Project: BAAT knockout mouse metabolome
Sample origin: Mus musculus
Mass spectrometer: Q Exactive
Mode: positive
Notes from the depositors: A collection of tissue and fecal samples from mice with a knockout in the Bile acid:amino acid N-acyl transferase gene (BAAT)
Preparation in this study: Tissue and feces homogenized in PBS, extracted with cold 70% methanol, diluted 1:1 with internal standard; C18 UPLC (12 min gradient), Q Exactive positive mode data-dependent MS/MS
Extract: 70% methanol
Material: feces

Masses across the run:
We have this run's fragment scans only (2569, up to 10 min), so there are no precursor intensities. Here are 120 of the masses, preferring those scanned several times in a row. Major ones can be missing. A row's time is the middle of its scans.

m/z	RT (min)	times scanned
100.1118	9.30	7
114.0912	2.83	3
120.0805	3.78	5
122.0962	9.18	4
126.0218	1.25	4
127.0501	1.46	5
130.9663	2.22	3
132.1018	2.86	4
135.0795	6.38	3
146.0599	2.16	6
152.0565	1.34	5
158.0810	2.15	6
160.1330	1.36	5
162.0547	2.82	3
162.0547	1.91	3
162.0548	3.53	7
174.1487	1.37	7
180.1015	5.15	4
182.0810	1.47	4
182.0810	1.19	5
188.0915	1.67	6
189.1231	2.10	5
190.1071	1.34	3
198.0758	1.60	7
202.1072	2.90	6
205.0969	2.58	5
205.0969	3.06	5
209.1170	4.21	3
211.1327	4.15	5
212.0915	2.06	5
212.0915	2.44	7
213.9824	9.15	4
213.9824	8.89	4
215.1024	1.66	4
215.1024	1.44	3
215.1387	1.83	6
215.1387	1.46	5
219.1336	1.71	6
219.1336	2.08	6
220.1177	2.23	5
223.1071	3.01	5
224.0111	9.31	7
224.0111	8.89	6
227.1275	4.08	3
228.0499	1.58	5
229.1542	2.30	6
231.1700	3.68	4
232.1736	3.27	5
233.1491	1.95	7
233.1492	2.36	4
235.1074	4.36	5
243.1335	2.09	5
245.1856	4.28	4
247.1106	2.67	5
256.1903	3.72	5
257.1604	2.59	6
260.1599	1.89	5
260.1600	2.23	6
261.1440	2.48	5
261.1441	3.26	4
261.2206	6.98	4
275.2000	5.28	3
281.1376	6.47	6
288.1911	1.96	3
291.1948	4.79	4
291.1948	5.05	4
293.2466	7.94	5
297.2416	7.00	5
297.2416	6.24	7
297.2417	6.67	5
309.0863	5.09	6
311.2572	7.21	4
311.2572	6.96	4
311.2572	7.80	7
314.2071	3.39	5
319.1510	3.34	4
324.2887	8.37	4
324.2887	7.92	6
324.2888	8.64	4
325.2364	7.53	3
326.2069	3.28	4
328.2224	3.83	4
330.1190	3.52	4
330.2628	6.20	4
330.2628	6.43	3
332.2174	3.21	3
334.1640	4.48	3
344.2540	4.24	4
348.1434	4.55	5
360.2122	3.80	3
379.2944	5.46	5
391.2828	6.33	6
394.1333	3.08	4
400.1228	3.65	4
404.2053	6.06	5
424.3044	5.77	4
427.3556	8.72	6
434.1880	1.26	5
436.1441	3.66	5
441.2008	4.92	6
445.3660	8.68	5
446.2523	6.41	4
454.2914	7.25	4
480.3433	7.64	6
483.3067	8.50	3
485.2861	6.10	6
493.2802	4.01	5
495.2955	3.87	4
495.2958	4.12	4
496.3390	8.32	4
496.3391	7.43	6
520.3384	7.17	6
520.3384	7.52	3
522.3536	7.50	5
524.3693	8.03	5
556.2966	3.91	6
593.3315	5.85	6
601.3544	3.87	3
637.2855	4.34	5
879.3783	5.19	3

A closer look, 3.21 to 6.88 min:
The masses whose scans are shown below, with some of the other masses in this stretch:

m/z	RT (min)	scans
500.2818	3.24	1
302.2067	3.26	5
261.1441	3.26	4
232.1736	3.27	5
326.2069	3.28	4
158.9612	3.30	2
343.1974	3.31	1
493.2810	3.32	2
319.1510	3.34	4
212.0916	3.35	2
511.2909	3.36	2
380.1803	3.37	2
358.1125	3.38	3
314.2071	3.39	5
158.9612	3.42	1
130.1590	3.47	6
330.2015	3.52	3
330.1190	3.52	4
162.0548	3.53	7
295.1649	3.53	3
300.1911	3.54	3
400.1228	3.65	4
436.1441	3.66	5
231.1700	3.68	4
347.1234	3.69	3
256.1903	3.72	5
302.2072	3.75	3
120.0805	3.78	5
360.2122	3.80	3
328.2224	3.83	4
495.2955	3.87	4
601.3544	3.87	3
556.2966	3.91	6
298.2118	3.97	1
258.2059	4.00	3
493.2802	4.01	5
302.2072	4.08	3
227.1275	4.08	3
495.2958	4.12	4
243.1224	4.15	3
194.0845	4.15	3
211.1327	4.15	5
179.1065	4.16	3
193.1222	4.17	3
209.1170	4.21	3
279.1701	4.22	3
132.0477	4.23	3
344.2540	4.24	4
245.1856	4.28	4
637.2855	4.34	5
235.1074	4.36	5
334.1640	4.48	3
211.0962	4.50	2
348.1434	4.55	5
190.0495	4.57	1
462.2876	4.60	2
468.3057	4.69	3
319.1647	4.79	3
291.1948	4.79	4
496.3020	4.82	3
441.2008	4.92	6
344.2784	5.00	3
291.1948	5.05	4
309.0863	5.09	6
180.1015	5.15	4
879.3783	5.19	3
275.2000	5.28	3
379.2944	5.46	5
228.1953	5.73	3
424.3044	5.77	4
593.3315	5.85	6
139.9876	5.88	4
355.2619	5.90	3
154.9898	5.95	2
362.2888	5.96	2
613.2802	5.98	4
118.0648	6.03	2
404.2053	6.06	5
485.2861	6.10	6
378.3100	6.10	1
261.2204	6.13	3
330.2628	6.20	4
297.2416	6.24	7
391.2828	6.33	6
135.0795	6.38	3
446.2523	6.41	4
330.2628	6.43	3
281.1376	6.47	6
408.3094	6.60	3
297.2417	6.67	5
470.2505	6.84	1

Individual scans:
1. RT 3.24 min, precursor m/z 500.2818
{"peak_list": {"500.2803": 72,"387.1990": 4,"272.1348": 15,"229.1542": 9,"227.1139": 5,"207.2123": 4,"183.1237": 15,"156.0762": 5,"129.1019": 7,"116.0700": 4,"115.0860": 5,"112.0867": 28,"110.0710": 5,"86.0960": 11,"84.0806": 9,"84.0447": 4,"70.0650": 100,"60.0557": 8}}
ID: Ion C21H38N7O7+, likely [M+H]+ of C21H37N7O7; structure open.
Annotated peaks: 500.2803 precursor; 272.1348 C10H18N5O4+; 229.1542 C11H21N2O3+; 227.1139 C9H15N4O3+; 183.1237 C8H15N4O+; 156.0762 C6H10N3O2+; 129.1019 C6H13N2O+; 116.0700 C5H10NO2+; 115.0860 C5H11N2O+; 112.0867 C5H10N3+; 110.0710 C5H8N3+; 86.0960 C5H12N+; 84.0806 C5H10N+; 70.0650 C4H8N+

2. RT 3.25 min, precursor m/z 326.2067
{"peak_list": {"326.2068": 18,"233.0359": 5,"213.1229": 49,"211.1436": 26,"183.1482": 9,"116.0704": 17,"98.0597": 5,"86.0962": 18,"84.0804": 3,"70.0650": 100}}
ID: [M+H]+ of C16H27N3O4; a weak lead is Ile-Pro-Pro, CCC(C)C(N)C(=O)N1CCCC1C(=O)N1CCCC1C(=O)O or something close to it.
Annotated peaks: 326.2068 precursor; 213.1229 C10H17N2O3+ (C6H11NO lost); 211.1436 C11H19N2O2+ (C5H9NO2 lost); 183.1482 C10H19N2O+ (C6H9NO3 lost); 116.0704 C5H10NO2+; 98.0597 C5H8NO+; 86.0962 C5H12N+; 70.0650 C4H8N+

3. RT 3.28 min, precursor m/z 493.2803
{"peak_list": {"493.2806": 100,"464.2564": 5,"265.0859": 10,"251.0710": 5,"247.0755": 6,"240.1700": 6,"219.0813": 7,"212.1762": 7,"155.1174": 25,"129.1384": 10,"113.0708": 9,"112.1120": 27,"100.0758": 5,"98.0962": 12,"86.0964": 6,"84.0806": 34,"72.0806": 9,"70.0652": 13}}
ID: [M+H]+ of C28H36N4O4; a weak lead is O=C1CC2NCCCNCCCCN(CCCN1)C(=O)C1c3c(cccc32)OC1c1ccc(O)cc1 or something close to it.
Annotated peaks: 493.2806 precursor; 265.0859 C17H13O3+; 247.0755 C17H11O2+; 240.1700 C12H22N3O2+; 212.1762 C11H22N3O+; 155.1174 C8H15N2O+; 129.1384 C7H17N2+; 113.0708 C5H9N2O+; 112.1120 C7H14N+; 100.0758 C5H10NO+; 98.0962 C6H12N+; 86.0964 C5H12N+; 84.0806 C5H10N+; 72.0806 C4H10N+; 70.0652 C4H8N+

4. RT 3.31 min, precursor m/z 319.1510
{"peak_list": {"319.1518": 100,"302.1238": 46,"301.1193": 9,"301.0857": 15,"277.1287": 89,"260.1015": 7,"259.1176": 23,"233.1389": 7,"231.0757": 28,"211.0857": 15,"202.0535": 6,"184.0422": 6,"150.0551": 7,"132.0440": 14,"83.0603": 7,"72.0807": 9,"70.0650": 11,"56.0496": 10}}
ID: Best ion formula, uncertain: C14H19N6O3+. This scan alone may not settle the call.
Annotated peaks: 319.1518 precursor; 302.1238 C14H16N5O3+ (NH3 lost); 277.1287 C13H17N4O3+ (CH2N2 lost); 259.1176 C13H15N4O2+ (CH4N2O lost); 233.1389 C12H17N4O+ (C2H2N2O2 lost); 231.0757 C12H11N2O3+ (C2H8N4 lost); 150.0551 C8H8NO2+ (C6H11N5O lost); 132.0440 C8H6NO+ (C6H13N5O2 lost); 83.0603 C4H7N2+; 72.0807 C4H10N+; 70.0650 C4H8N+; 56.0496 C3H6N+

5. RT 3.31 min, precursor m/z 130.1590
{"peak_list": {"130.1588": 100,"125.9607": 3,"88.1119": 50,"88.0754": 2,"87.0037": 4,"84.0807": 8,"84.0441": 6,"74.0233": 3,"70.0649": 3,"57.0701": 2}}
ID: Best ion formula, uncertain: C8H20N+.
Annotated peaks: 130.1588 precursor; 88.1119 C5H14N+ (C3H6 lost)

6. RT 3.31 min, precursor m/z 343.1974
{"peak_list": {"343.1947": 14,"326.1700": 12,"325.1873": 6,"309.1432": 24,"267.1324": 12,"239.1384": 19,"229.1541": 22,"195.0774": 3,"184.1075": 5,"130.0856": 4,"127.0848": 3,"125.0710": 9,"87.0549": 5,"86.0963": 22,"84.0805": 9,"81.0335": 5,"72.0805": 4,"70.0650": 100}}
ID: [M+H]+ of C15H26N4O5; a weak lead is Asn-Pro-Ile, CCC(C)C(NC(=O)C1CCCN1C(=O)C(N)CC(N)=O)C(=O)O or something close to it.
Annotated peaks: 343.1947 precursor; 326.1700 C15H24N3O5+ (NH3 lost); 325.1873 C15H25N4O4+ (H2O lost); 267.1324 C13H19N2O4+ (C2H8N2O lost); 239.1384 C12H19N2O3+ (C3H8N2O2 lost); 229.1541 C11H21N2O3+ (C4H6N2O2 lost); 184.1075 C8H14N3O2+ (C7H13NO3 lost); 130.0856 C6H12NO2+; 125.0710 C6H9N2O+; 87.0549 C3H7N2O+; 86.0963 C5H12N+; 84.0805 C5H10N+; 81.0335 C5H5O+; 70.0650 C4H8N+
Ranked candidates for C15H26N4O5 [M+H]+: Asn-Pro-Ile, CCC(C)C(NC(=O)C1CCCN1C(=O)C(N)CC(N)=O)C(=O)O: 14%; Asn-Pro-Leu, CC(C)CC(NC(=O)C1CCCN1C(=O)C(N)CC(N)=O)C(=O)O: 8%; other: 78%

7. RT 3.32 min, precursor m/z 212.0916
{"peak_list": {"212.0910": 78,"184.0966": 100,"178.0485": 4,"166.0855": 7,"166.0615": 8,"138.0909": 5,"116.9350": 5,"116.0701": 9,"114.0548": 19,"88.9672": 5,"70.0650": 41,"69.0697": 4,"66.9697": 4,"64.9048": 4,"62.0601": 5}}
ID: Tentatively 1-(4-carboxybutanoyl)pyrrolidine-2-carboxylic acid, O=C(O)CCCC(=O)N1CCCC1C(=O)O (C10H15NO5, [M+H-H2O]+). Class: Carboxylic acids and derivatives.
Annotated peaks: 212.0910 precursor; 184.0966 C9H14NO3+ (CO lost); 178.0485 C9H8NO3+; 166.0855 C9H12NO2+ (CH2O2 lost); 138.0909 C8H12NO+ (C2H2O3 lost); 116.0701 C5H10NO2+ (C5H4O2 lost); 114.0548 C5H8NO2+ (C5H6O2 lost); 70.0650 C4H8N+ (C6H6O4 lost); 69.0697 C5H9+ (C5H5NO4 lost); 62.0601 C2H8NO+ (C8H6O3 lost)
Ranked candidates for C10H15NO5 [M+H-H2O]+: 1-(4-carboxybutanoyl)pyrrolidine-2-carboxylic acid, O=C(O)CCCC(=O)N1CCCC1C(=O)O: 65%; other: 35%

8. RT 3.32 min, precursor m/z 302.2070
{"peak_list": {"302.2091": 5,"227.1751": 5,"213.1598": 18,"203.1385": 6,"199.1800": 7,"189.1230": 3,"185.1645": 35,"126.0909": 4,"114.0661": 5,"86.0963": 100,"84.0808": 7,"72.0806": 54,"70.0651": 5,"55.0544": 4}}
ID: [M+H]+ of C14H27N3O4; a weak lead is Ile-Val-Ala, CCC(C)C(N)C(=O)NC(C(=O)NC(C)C(=O)O)C(C)C or something close to it. Class: Polypeptides.
Annotated peaks: 302.2091 precursor; 227.1751 C12H23N2O2+ (C2H5NO2 lost); 213.1598 C11H21N2O2+ (C3H7NO2 lost); 203.1385 C9H19N2O3+ (C5H9NO lost); 199.1800 C11H23N2O+ (C3H5NO3 lost); 185.1645 C10H21N2O+ (C4H7NO3 lost); 114.0661 C4H8N3O+ (C10H20O3 lost); 86.0963 C5H12N+; 84.0808 C5H10N+; 72.0806 C4H10N+; 70.0651 C4H8N+; 55.0544 C4H7+
Ranked candidates for C14H27N3O4 [M+H]+: Ile-Val-Ala, CCC(C)C(N)C(=O)NC(C(=O)NC(C)C(=O)O)C(C)C: 24%; Val-Ile-Ala, CCC(C)C(NC(=O)C(N)C(C)C)C(=O)NC(C)C(=O)O: 4%; Leu-Val-Ala, CC(C)CC(N)C(=O)NC(C(=O)NC(C)C(=O)O)C(C)C: 3%; other: 69%

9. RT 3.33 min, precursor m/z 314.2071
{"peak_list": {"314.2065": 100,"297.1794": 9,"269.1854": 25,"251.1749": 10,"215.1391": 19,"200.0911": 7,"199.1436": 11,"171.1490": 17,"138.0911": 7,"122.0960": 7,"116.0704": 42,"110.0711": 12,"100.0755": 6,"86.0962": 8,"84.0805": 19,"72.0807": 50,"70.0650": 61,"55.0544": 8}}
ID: Ion formula C15H28N3O4+; adduct and structure open. Class: Carboxylic acids and derivatives. This scan alone may not settle the call.
Annotated peaks: 314.2065 precursor; 297.1794 C15H25N2O4+ (NH3 lost); 269.1854 C14H25N2O3+ (CH3NO lost); 251.1749 C14H23N2O2+ (CH5NO2 lost); 215.1391 C10H19N2O3+ (C5H9NO lost); 200.0911 C9H14NO4+ (C6H14N2 lost); 199.1436 C10H19N2O2+ (C5H9NO2 lost); 171.1490 C9H19N2O+ (C6H9NO3 lost); 138.0911 C8H12NO+ (C7H16N2O3 lost); 122.0960 C8H12N+ (C7H16N2O4 lost); 116.0704 C5H10NO2+ (C10H18N2O2 lost); 110.0711 C5H8N3+; 100.0755 C5H10NO+; 86.0962 C5H12N+; 84.0805 C5H10N+; 72.0807 C4H10N+; 70.0650 C4H8N+; 55.0544 C4H7+

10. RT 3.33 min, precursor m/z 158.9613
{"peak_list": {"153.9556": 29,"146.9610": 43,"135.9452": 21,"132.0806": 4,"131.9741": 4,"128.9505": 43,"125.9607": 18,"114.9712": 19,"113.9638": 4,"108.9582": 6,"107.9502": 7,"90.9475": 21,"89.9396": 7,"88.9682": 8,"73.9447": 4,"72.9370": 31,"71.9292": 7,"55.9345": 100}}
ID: Likely inorganic or metal-containing ion.

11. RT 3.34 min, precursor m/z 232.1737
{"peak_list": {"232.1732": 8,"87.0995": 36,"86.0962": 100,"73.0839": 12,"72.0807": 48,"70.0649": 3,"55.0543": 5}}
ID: Ion C11H23N2O3+, likely [M+H]+ of C11H22N2O3; structure open. The selected precursor is its M+1 isotope peak.

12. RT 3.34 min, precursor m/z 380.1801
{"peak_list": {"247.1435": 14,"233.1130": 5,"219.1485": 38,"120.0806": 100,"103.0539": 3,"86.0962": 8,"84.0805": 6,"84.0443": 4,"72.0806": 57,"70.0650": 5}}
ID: [M+H]+ of C18H25N3O6; a weak lead is Val-Phe-Asp, CC(C)C(N)C(=O)NC(Cc1ccccc1)C(=O)NC(CC(=O)O)C(=O)O or something close to it. Class: Polypeptides.
Annotated peaks: 247.1435 C14H19N2O2+ (C4H7NO4 lost); 233.1130 C9H17N2O5+ (C9H9NO lost); 219.1485 C13H19N2O+ (C5H7NO5 lost); 120.0806 C8H10N+; 86.0962 C5H12N+; 84.0805 C5H10N+; 72.0806 C4H10N+; 70.0650 C4H8N+

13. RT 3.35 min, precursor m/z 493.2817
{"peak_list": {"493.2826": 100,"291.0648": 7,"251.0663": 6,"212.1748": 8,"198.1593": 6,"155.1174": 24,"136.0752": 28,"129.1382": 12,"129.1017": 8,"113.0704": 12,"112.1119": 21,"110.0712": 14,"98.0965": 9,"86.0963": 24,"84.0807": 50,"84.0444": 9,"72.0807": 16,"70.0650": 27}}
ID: Best ion formula, uncertain: C28H37N4O4+. This scan alone may not settle the call.
Annotated peaks: 493.2826 precursor; 291.0648 C18H11O4+; 212.1748 C11H22N3O+; 198.1593 C10H20N3O+; 155.1174 C8H15N2O+; 136.0752 C8H10NO+; 129.1382 C7H17N2+; 129.1017 C6H13N2O+; 113.0704 C5H9N2O+; 112.1119 C7H14N+; 110.0712 C5H8N3+; 98.0965 C6H12N+; 86.0963 C5H12N+; 84.0807 C5H10N+; 84.0444 C4H6NO+; 72.0807 C4H10N+; 70.0650 C4H8N+
Ranked candidates for C28H36N4O4 [M+H]+: O=C1C2c3cc(ccc3OC2c2ccc(O)cc2)C2CC(O)=NCCCN1CCCCNCCCN2: 22%; O=C1CC2NCCCNCCCCN(CCCN1)C(=O)C=Cc1ccc(O)c(c1)Oc1ccc2cc1: 5%; O=C1CC2NCCCNCCCCN(CCCN1)C(=O)C1c3c(cccc32)OC1c1ccc(O)cc1: 3%; other: 70%

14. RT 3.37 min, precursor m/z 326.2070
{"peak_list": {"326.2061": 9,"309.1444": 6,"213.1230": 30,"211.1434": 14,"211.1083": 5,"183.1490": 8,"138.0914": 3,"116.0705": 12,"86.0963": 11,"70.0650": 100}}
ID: [M+H]+ of C16H27N3O4; a weak lead is Ile-Pro-Pro, CCC(C)C(N)C(=O)N1CCCC1C(=O)N1CCCC1C(=O)O or something close to it. Class: Polypeptides.
Annotated peaks: 326.2061 precursor; 213.1230 C10H17N2O3+ (C6H11NO lost); 211.1434 C11H19N2O2+ (C5H9NO2 lost); 183.1490 C10H19N2O+ (C6H9NO3 lost); 116.0705 C5H10NO2+; 86.0963 C5H12N+; 70.0650 C4H8N+
Ranked candidates for C16H27N3O4 [M+H]+: Ile-Pro-Pro, CCC(C)C(N)C(=O)N1CCCC1C(=O)N1CCCC1C(=O)O: 34%; Leu-Pro-Pro, CC(C)CC(N)C(=O)N1CCCC1C(=O)N1CCCC1C(=O)O: 30%; other: 36%

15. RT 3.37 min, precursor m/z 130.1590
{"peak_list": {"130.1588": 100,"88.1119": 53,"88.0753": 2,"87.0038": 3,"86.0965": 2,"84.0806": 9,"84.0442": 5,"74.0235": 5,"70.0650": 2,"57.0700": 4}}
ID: Best ion formula, uncertain: C8H20N+.
Annotated peaks: 130.1588 precursor; 88.1119 C5H14N+ (C3H6 lost); 57.0700 C4H9+ (C4H11N lost)

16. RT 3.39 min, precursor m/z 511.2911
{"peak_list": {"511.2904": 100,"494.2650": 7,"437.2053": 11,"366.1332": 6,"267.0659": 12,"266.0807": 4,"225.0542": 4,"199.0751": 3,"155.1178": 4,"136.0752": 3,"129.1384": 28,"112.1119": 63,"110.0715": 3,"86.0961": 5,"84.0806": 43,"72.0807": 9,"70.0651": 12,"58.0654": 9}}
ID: Best ion formula, uncertain: C28H39N4O5+. Another ion of the same compound would help confirm this.
Annotated peaks: 511.2904 precursor; 494.2650 C28H36N3O5+ (NH3 lost); 437.2053 C25H29N2O5+ (C3H10N2 lost); 366.1332 C21H20NO5+ (C7H19N3 lost); 266.0807 C16H12NO3+; 225.0542 C14H9O3+; 199.0751 C13H11O2+; 155.1178 C8H15N2O+; 136.0752 C8H10NO+; 129.1384 C7H17N2+; 112.1119 C7H14N+; 110.0715 C5H8N3+; 86.0961 C5H12N+; 84.0806 C5H10N+; 72.0807 C4H10N+; 70.0651 C4H8N+; 58.0654 C3H8N+

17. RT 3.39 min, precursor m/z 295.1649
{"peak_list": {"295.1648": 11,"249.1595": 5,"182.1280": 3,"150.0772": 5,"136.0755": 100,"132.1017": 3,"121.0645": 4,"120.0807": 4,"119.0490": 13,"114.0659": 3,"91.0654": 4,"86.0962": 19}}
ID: Likely Ile-Tyr, CCC(C)C(N)C(=O)NC(Cc1ccc(O)cc1)C(=O)O or a close isomer (C15H22N2O4, [M+H]+). Class: Carboxylic acids and derivatives.
Annotated peaks: 295.1648 precursor; 249.1595 C14H21N2O2+ (CH2O2 lost); 136.0755 C8H10NO+ (C7H13NO3 lost); 120.0807 C8H10N+ (C7H13NO4 lost); 119.0490 C8H7O+ (C7H16N2O3 lost); 86.0962 C5H12N+

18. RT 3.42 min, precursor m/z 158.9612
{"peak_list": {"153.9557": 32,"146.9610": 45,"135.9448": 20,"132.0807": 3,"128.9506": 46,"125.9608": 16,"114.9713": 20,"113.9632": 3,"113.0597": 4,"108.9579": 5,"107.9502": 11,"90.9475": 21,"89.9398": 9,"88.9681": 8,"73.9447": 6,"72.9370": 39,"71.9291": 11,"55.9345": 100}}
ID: Likely inorganic or metal-containing ion.

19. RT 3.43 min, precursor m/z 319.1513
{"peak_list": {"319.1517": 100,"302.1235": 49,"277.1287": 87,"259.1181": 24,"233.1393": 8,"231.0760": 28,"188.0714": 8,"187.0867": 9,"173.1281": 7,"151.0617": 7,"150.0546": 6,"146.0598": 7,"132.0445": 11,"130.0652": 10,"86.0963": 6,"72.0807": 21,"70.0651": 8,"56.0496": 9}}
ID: Best ion formula, uncertain: C14H19N6O3+. This scan alone may not settle the call.
Annotated peaks: 319.1517 precursor; 302.1235 C14H16N5O3+ (NH3 lost); 277.1287 C13H17N4O3+ (CH2N2 lost); 259.1181 C13H15N4O2+ (CH4N2O lost); 233.1393 C12H17N4O+ (C2H2N2O2 lost); 231.0760 C12H11N2O3+ (C2H8N4 lost); 187.0867 C11H11N2O+ (C3H8N4O2 lost); 151.0617 C6H7N4O+ (C8H12N2O2 lost); 150.0546 C8H8NO2+ (C6H11N5O lost); 146.0598 C9H8NO+ (C5H11N5O2 lost); 132.0445 C8H6NO+ (C6H13N5O2 lost); 130.0652 C9H8N+ (C5H11N5O3 lost); 86.0963 C5H12N+; 72.0807 C4H10N+; 70.0651 C4H8N+; 56.0496 C3H6N+

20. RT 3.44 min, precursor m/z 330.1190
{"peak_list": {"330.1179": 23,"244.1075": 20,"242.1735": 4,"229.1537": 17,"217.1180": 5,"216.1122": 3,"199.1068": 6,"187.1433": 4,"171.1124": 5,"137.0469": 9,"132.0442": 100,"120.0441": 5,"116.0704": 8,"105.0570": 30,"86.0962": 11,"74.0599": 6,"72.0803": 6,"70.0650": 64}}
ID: Ion C15H16N5O4+, likely [M+H]+ of C15H15N5O4; structure open.
Annotated peaks: 330.1179 precursor; 244.1075 C13H14N3O2+ (C2H2N2O2 lost); 132.0442 C8H6NO+ (C7H10N4O3 lost); 120.0441 C7H6NO+; 116.0704 C5H10NO2+; 105.0570 C7H7N+•; 74.0599 C3H8NO+; 72.0803 C4H10N+; 70.0650 C4H8N+

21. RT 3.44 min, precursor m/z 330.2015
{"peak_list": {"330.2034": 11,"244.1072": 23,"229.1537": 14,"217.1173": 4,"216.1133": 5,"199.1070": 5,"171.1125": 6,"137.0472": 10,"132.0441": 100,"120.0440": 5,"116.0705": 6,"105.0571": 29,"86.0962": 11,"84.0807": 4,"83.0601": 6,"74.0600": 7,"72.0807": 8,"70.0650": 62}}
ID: Ion C15H28N3O5+, likely [M+H]+ of C15H27N3O5; structure open. Class: Carboxylic acids and derivatives.
Annotated peaks: 330.2034 precursor; 229.1537 C11H21N2O3+ (C4H7NO2 lost); 217.1173 C9H17N2O4+ (C6H11NO lost); 216.1133 C12H14N3O+; 199.1070 C9H15N2O3+ (C6H13NO2 lost); 171.1125 C8H15N2O2+ (C7H13NO3 lost); 137.0472 C7H7NO2+•; 132.0441 C8H6NO+; 120.0440 C7H6NO+; 116.0705 C5H10NO2+; 105.0571 C7H7N+•; 86.0962 C5H12N+; 84.0807 C5H10N+; 83.0601 C4H7N2+; 74.0600 C3H8NO+; 72.0807 C4H10N+; 70.0650 C4H8N+
Ranked candidates for C15H27N3O5 [M+H]+: Thr-Leu-Pro, CC(C)CC(NC(=O)C(N)C(C)O)C(=O)N1CCCC1C(=O)O: 9%; Thr-Ile-Pro, CCC(C)C(NC(=O)C(N)C(C)O)C(=O)N1CCCC1C(=O)O: 9%; other: 82%

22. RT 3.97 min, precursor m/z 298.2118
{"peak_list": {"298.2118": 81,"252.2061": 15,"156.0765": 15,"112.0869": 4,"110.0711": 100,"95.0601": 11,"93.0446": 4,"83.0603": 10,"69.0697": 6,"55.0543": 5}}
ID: Ion C15H28N3O3+, likely [M+H]+ of C15H27N3O3; structure open.
Annotated peaks: 298.2118 precursor; 252.2061 C14H26N3O+ (CH2O2 lost); 156.0765 C6H10N3O2+ (C9H18O lost); 110.0711 C5H8N3+ (C10H20O3 lost); 95.0601 C5H7N2+; 83.0603 C4H7N2+; 69.0697 C5H9+; 55.0543 C4H7+

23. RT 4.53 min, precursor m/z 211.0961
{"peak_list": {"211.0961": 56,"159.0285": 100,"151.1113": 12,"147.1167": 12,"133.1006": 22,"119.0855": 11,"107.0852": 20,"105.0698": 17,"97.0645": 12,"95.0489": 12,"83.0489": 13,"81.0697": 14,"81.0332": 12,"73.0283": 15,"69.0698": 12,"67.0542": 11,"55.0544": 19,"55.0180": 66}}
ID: Ion C11H15O4+, likely [M+H]+ of C11H14O4; structure open.
Annotated peaks: 211.0961 precursor; 133.1006 C10H13+ (CH2O4 lost); 119.0855 C9H11+ (C2H4O4 lost); 107.0852 C8H11+ (C3H4O4 lost); 105.0698 C8H9+ (C3H6O4 lost); 97.0645 C6H9O+ (C5H6O3 lost); 95.0489 C6H7O+ (C5H8O3 lost); 83.0489 C5H7O+ (C6H8O3 lost); 81.0697 C6H9+ (C5H6O4 lost); 81.0332 C5H5O+ (C6H10O3 lost); 73.0283 C3H5O2+ (C8H10O2 lost); 69.0698 C5H9+ (C6H6O4 lost); 67.0542 C5H7+ (C6H8O4 lost); 55.0544 C4H7+ (C7H8O4 lost); 55.0180 C3H3O+ (C8H12O3 lost)

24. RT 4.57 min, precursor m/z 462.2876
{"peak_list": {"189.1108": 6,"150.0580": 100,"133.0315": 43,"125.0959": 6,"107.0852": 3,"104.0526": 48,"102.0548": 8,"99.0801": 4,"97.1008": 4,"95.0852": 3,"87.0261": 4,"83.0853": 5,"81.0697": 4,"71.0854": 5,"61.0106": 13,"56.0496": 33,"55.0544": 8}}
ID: Best ion formula, uncertain: C23H44NO6S+.
Annotated peaks: 189.1108 C9H17O4+; 150.0580 C5H12NO2S+; 133.0315 C5H9O2S+; 125.0959 C8H13O+; 104.0526 C4H10NS+; 102.0548 C4H8NO2+; 87.0261 C4H7S+; 83.0853 C6H11+; 71.0854 C5H11+; 61.0106 C2H5S+; 56.0496 C3H6N+; 55.0544 C4H7+

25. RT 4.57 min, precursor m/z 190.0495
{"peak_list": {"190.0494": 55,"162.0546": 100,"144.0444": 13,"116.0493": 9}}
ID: Likely Kynurenic acid, O=C(O)c1cc(=O)c2ccccc2[nH]1 (C10H7NO3, [M+H]+).
Annotated peaks: 190.0494 precursor; 162.0546 C9H8NO2+ (CO lost); 144.0444 C9H6NO+ (CH2O2 lost); 116.0493 C8H6N+ (C2H2O3 lost)
Ranked candidates for C10H7NO3 [M+H]+: Kynurenic acid, O=C(O)c1cc(=O)c2ccccc2[nH]1: 79%; 8-hydroxy-2-quinolinecarboxylic acid, O=C(O)c1ccc2cccc(O)c2n1: 5%; other: 16%

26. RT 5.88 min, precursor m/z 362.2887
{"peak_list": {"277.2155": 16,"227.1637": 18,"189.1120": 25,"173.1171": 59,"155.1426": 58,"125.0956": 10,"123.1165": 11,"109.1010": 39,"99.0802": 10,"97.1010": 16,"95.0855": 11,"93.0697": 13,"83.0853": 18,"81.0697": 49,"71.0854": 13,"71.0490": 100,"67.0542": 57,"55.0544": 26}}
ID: Tentatively the lipid FA 19:1;O3 (C19H36O5, [M+NH4]+).
Annotated peaks: 277.2155 C18H29O2+; 189.1120 C9H17O4+ (C10H23NO lost); 173.1171 C9H17O3+ (C10H23NO2 lost); 155.1426 C10H19O+; 125.0956 C8H13O+; 123.1165 C9H15+; 109.1010 C8H13+; 99.0802 C6H11O+; 97.1010 C7H13+; 95.0855 C7H11+; 93.0697 C7H9+; 83.0853 C6H11+; 81.0697 C6H9+; 71.0854 C5H11+; 71.0490 C4H7O+; 67.0542 C5H7+; 55.0544 C4H7+

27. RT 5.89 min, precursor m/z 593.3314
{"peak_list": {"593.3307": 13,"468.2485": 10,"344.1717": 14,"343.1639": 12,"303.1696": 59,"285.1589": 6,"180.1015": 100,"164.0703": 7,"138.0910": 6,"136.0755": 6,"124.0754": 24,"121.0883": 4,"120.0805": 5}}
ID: Likely Urobilinogen, CCC1=C(C)C(Cc2[nH]c(Cc3[nH]c(CC4NC(=O)C(C)=C4CC)c(C)c3CCC(=O)O)c(CCC(=O)O)c2C)NC1=O (C33H44N4O6, [M+H]+).
Annotated peaks: 593.3307 precursor; 468.2485 C26H34N3O5+ (C7H11NO lost); 344.1717 C19H24N2O4+•; 343.1639 C19H23N2O4+; 303.1696 C17H23N2O3+; 285.1589 C17H21N2O2+; 180.1015 C10H14NO2+; 164.0703 C9H10NO2+; 138.0910 C8H12NO+; 136.0755 C8H10NO+; 124.0754 C7H10NO+; 120.0805 C8H10N+
Ranked candidates for C33H44N4O6 [M+H]+: Urobilinogen, CCC1=C(C)C(Cc2[nH]c(Cc3[nH]c(CC4NC(=O)C(C)=C4CC)c(C)c3CCC(=O)O)c(CCC(=O)O)c2C)NC1=O: 71%; CCC1=C(C)C(Cc2[nH]c(Cc3[nH]c(CC4NC(=O)C(CC)=C4C)c(C)c3CCC(=O)O)c(CCC(=O)O)c2C)NC1=O: 6%; other: 23%

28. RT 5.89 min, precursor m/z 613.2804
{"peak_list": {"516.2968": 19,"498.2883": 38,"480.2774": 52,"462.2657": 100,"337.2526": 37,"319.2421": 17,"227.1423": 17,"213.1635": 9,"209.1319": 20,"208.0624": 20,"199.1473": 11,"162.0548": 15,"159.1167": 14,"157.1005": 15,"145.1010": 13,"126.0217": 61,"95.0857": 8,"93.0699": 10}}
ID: Ion formula C26H49N2O10S2+; adduct and structure open.
Annotated peaks: 516.2968 C26H46NO7S+ (H3NO3S lost); 337.2526 C24H33O+; 319.2421 C24H31+; 227.1423 C16H19O+; 213.1635 C16H21+; 199.1473 C15H19+; 162.0548 C9H8NO2+; 159.1167 C12H15+; 157.1005 C12H13+; 145.1010 C11H13+; 126.0217 C2H8NO3S+; 95.0857 C7H11+; 93.0699 C7H9+

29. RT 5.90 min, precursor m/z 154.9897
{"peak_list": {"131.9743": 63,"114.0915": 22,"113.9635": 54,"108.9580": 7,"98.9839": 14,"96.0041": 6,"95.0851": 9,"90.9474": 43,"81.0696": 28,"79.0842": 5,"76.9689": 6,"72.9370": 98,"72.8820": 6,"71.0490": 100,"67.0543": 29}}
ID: Probably not a sample metabolite as such: iron adduct ion, FeC4H7N2O+.

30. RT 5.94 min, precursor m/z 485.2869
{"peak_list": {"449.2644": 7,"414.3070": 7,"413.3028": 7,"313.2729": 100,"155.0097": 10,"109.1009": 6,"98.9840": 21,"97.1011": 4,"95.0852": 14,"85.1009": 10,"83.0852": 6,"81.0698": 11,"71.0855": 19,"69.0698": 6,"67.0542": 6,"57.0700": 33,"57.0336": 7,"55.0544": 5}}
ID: Tentatively the lipid LPG 16:0 (C22H45O9P, [M+H]+).
Annotated peaks: 449.2644 C22H42O7P+ (2 H2O lost); 413.3028 C20H46O6P+ (C2O3 lost); 313.2729 C19H37O3+ (C3H9O6P lost); 155.0097 C3H8O5P+; 109.1009 C8H13+; 98.9840 H4O4P+; 95.0852 C7H11+; 85.1009 C6H13+; 83.0852 C6H11+; 81.0698 C6H9+; 71.0855 C5H11+; 69.0698 C5H9+; 67.0542 C5H7+; 57.0700 C4H9+; 57.0336 C3H5O+; 55.0544 C4H7+

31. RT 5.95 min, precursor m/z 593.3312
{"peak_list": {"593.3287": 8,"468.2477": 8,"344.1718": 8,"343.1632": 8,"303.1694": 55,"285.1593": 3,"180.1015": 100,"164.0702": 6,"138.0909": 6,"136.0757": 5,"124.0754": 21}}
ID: Likely Urobilinogen, CCC1=C(C)C(Cc2[nH]c(Cc3[nH]c(CC4NC(=O)C(C)=C4CC)c(C)c3CCC(=O)O)c(CCC(=O)O)c2C)NC1=O (C33H44N4O6, [M+H]+).
Annotated peaks: 593.3287 precursor; 468.2477 C26H34N3O5+ (C7H11NO lost); 343.1632 C19H23N2O4+; 303.1694 C17H23N2O3+; 180.1015 C10H14NO2+; 164.0702 C9H10NO2+; 138.0909 C8H12NO+; 136.0757 C8H10NO+; 124.0754 C7H10NO+
Ranked candidates for C33H44N4O6 [M+H]+: Urobilinogen, CCC1=C(C)C(Cc2[nH]c(Cc3[nH]c(CC4NC(=O)C(C)=C4CC)c(C)c3CCC(=O)O)c(CCC(=O)O)c2C)NC1=O: 71%; CCC1=C(C)C(Cc2[nH]c(Cc3[nH]c(CC4NC(=O)C(CC)=C4C)c(C)c3CCC(=O)O)c(CCC(=O)O)c2C)NC1=O: 6%; other: 23%

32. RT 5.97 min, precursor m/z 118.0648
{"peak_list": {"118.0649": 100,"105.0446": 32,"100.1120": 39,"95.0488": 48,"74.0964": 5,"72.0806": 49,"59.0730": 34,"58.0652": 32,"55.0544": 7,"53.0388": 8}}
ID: Ion formula C8H8N+; adduct and structure open.

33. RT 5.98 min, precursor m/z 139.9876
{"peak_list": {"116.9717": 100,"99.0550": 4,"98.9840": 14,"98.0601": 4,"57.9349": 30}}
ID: Likely inorganic or metal-containing ion.

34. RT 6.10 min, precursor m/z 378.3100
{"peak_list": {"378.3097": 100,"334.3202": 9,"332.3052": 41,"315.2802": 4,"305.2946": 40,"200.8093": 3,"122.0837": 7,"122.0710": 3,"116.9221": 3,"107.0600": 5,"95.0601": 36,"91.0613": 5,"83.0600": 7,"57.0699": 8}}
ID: Formula only (level 4): C22H39N3O2, [M+H]+.
Annotated peaks: 378.3097 precursor; 334.3202 C21H40N3+ (CO2 lost); 332.3052 C21H38N3+ (CH2O2 lost); 305.2946 C20H37N2+ (C2H3NO2 lost); 122.0837 C7H10N2+•; 122.0710 C6H8N3+; 107.0600 C6H7N2+; 95.0601 C5H7N2+; 83.0600 C4H7N2+; 57.0699 C4H9+

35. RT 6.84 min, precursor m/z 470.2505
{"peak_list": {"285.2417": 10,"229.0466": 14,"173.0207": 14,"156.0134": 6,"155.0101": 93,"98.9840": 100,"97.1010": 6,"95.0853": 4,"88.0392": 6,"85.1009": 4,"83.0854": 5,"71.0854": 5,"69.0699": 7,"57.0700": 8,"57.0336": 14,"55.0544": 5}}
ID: Ion formula C20H41NO9P+; adduct and structure open. Class: Glycerophospholipids.
Annotated peaks: 285.2417 C17H33O3+ (C3H8NO6P lost); 229.0466 C6H14O7P+; 173.0207 C3H10O6P+; 155.0101 C3H8O5P+; 98.9840 H4O4P+; 97.1010 C7H13+; 88.0392 C3H6NO2+; 85.1009 C6H13+; 83.0854 C6H11+; 71.0854 C5H11+; 69.0699 C5H9+; 57.0700 C4H9+; 57.0336 C3H5O+; 55.0544 C4H7+

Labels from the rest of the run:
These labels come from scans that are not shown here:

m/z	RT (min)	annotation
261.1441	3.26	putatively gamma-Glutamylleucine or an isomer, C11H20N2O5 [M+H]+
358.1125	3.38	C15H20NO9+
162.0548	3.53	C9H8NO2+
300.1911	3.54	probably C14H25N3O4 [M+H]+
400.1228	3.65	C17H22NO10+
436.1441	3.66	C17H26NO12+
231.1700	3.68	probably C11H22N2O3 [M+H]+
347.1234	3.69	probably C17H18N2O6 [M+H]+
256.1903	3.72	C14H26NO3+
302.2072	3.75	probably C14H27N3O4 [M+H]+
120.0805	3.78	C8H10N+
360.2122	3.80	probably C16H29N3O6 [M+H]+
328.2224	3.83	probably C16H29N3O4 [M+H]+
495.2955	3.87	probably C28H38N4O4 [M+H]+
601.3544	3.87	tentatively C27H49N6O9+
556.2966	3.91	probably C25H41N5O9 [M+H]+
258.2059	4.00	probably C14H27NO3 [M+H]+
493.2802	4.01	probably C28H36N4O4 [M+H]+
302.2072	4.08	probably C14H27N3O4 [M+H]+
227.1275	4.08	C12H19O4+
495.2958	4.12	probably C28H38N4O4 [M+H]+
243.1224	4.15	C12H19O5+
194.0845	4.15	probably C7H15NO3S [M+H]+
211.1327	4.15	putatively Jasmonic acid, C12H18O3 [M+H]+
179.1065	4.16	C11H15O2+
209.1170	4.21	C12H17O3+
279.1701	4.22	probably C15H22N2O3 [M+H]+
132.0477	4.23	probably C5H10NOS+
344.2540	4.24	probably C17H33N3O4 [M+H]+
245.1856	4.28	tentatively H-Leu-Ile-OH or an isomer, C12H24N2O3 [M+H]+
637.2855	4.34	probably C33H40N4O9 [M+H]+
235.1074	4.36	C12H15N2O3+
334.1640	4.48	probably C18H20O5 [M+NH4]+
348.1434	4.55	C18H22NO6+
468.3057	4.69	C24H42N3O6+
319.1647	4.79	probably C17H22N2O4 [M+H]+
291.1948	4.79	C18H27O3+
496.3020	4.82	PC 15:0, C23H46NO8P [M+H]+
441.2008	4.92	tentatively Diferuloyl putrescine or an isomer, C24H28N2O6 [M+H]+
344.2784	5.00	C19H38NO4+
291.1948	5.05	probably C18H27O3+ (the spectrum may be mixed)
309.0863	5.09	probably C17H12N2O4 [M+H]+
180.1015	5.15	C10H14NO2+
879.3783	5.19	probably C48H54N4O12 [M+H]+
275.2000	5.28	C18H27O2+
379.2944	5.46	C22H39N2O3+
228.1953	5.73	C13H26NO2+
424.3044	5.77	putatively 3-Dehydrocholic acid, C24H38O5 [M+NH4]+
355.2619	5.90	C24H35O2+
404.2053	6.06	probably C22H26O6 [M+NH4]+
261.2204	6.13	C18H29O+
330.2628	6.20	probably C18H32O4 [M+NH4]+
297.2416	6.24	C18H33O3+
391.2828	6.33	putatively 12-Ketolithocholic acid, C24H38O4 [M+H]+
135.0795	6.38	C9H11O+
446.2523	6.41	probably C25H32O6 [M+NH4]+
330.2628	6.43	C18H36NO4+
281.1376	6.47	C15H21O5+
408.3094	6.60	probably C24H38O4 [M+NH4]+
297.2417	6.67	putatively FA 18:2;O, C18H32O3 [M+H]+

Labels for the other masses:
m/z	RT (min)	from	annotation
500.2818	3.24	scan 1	probably C21H37N7O7 [M+H]+
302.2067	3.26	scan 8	tentatively Ile-Val-Ala or an isomer, C14H27N3O4 [M+H]+
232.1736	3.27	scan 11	perhaps an isotope peak of C11H23N2O3+
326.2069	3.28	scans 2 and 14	tentatively Ile-Pro-Pro or an isomer, C16H27N3O4 [M+H]+
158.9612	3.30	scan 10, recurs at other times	probably an inorganic or metal-containing ion (perhaps background, or a peak's tail)
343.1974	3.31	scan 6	tentatively Asn-Pro-Ile or an isomer, C15H26N4O5 [M+H]+
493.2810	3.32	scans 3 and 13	tentatively O=C1CC2NCCCNCCCCN(CCCN1)C(=O)C1c3c(cccc32)OC1c1ccc(O)cc1 or an isomer, C28H36N4O4 [M+H]+
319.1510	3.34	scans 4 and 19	tentatively C14H19N6O3+
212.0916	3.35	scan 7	tentatively 1-(4-carboxybutanoyl)pyrrolidine-2-carboxylic acid, C10H15NO5 [M+H-H2O]+
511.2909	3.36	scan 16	tentatively C28H39N4O5+
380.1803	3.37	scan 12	tentatively Val-Phe-Asp or an isomer, C18H25N3O6 [M+H]+
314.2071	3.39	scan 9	probably C15H28N3O4+
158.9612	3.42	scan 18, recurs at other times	probably an inorganic or metal-containing ion (perhaps background, or a peak's tail)
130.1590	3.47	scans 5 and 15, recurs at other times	tentatively C8H20N+ (perhaps background, or a peak's tail)
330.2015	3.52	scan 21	probably C15H27N3O5 [M+H]+
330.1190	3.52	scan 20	probably C15H15N5O4 [M+H]+
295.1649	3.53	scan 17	likely Ile-Tyr or an isomer, C15H22N2O4 [M+H]+
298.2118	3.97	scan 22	probably C15H27N3O3 [M+H]+
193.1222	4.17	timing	probably [M+H-H2O]+ of the molecule that gives 211.1327 (putatively Jasmonic acid)
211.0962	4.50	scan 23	probably C11H14O4 [M+H]+
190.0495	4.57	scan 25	likely Kynurenic acid, C10H7NO3 [M+H]+
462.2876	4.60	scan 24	tentatively C23H44NO6S+
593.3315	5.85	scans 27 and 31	likely Urobilinogen, C33H44N4O6 [M+H]+
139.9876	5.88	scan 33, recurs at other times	probably an inorganic or metal-containing ion (perhaps background, or a peak's tail)
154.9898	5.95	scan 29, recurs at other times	probably an iron adduct ion (perhaps background, or a peak's tail)
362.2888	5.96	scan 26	tentatively FA 19:1;O3, C19H36O5 [M+NH4]+
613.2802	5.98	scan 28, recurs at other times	C26H49N2O10S2+ (perhaps background, or a peak's tail)
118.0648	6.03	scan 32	probably C8H8N+
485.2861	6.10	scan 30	tentatively LPG 16:0, C22H45O9P [M+H]+
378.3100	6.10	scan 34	probably C22H39N3O2 [M+H]+
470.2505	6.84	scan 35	C20H41NO9P+

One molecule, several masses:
- At 4.15 min, 2 masses probably come from one molecule, putatively Jasmonic acid (C12H18O3): 211.1327 [M+H]+ and 193.1222 [M+H-H2O]+.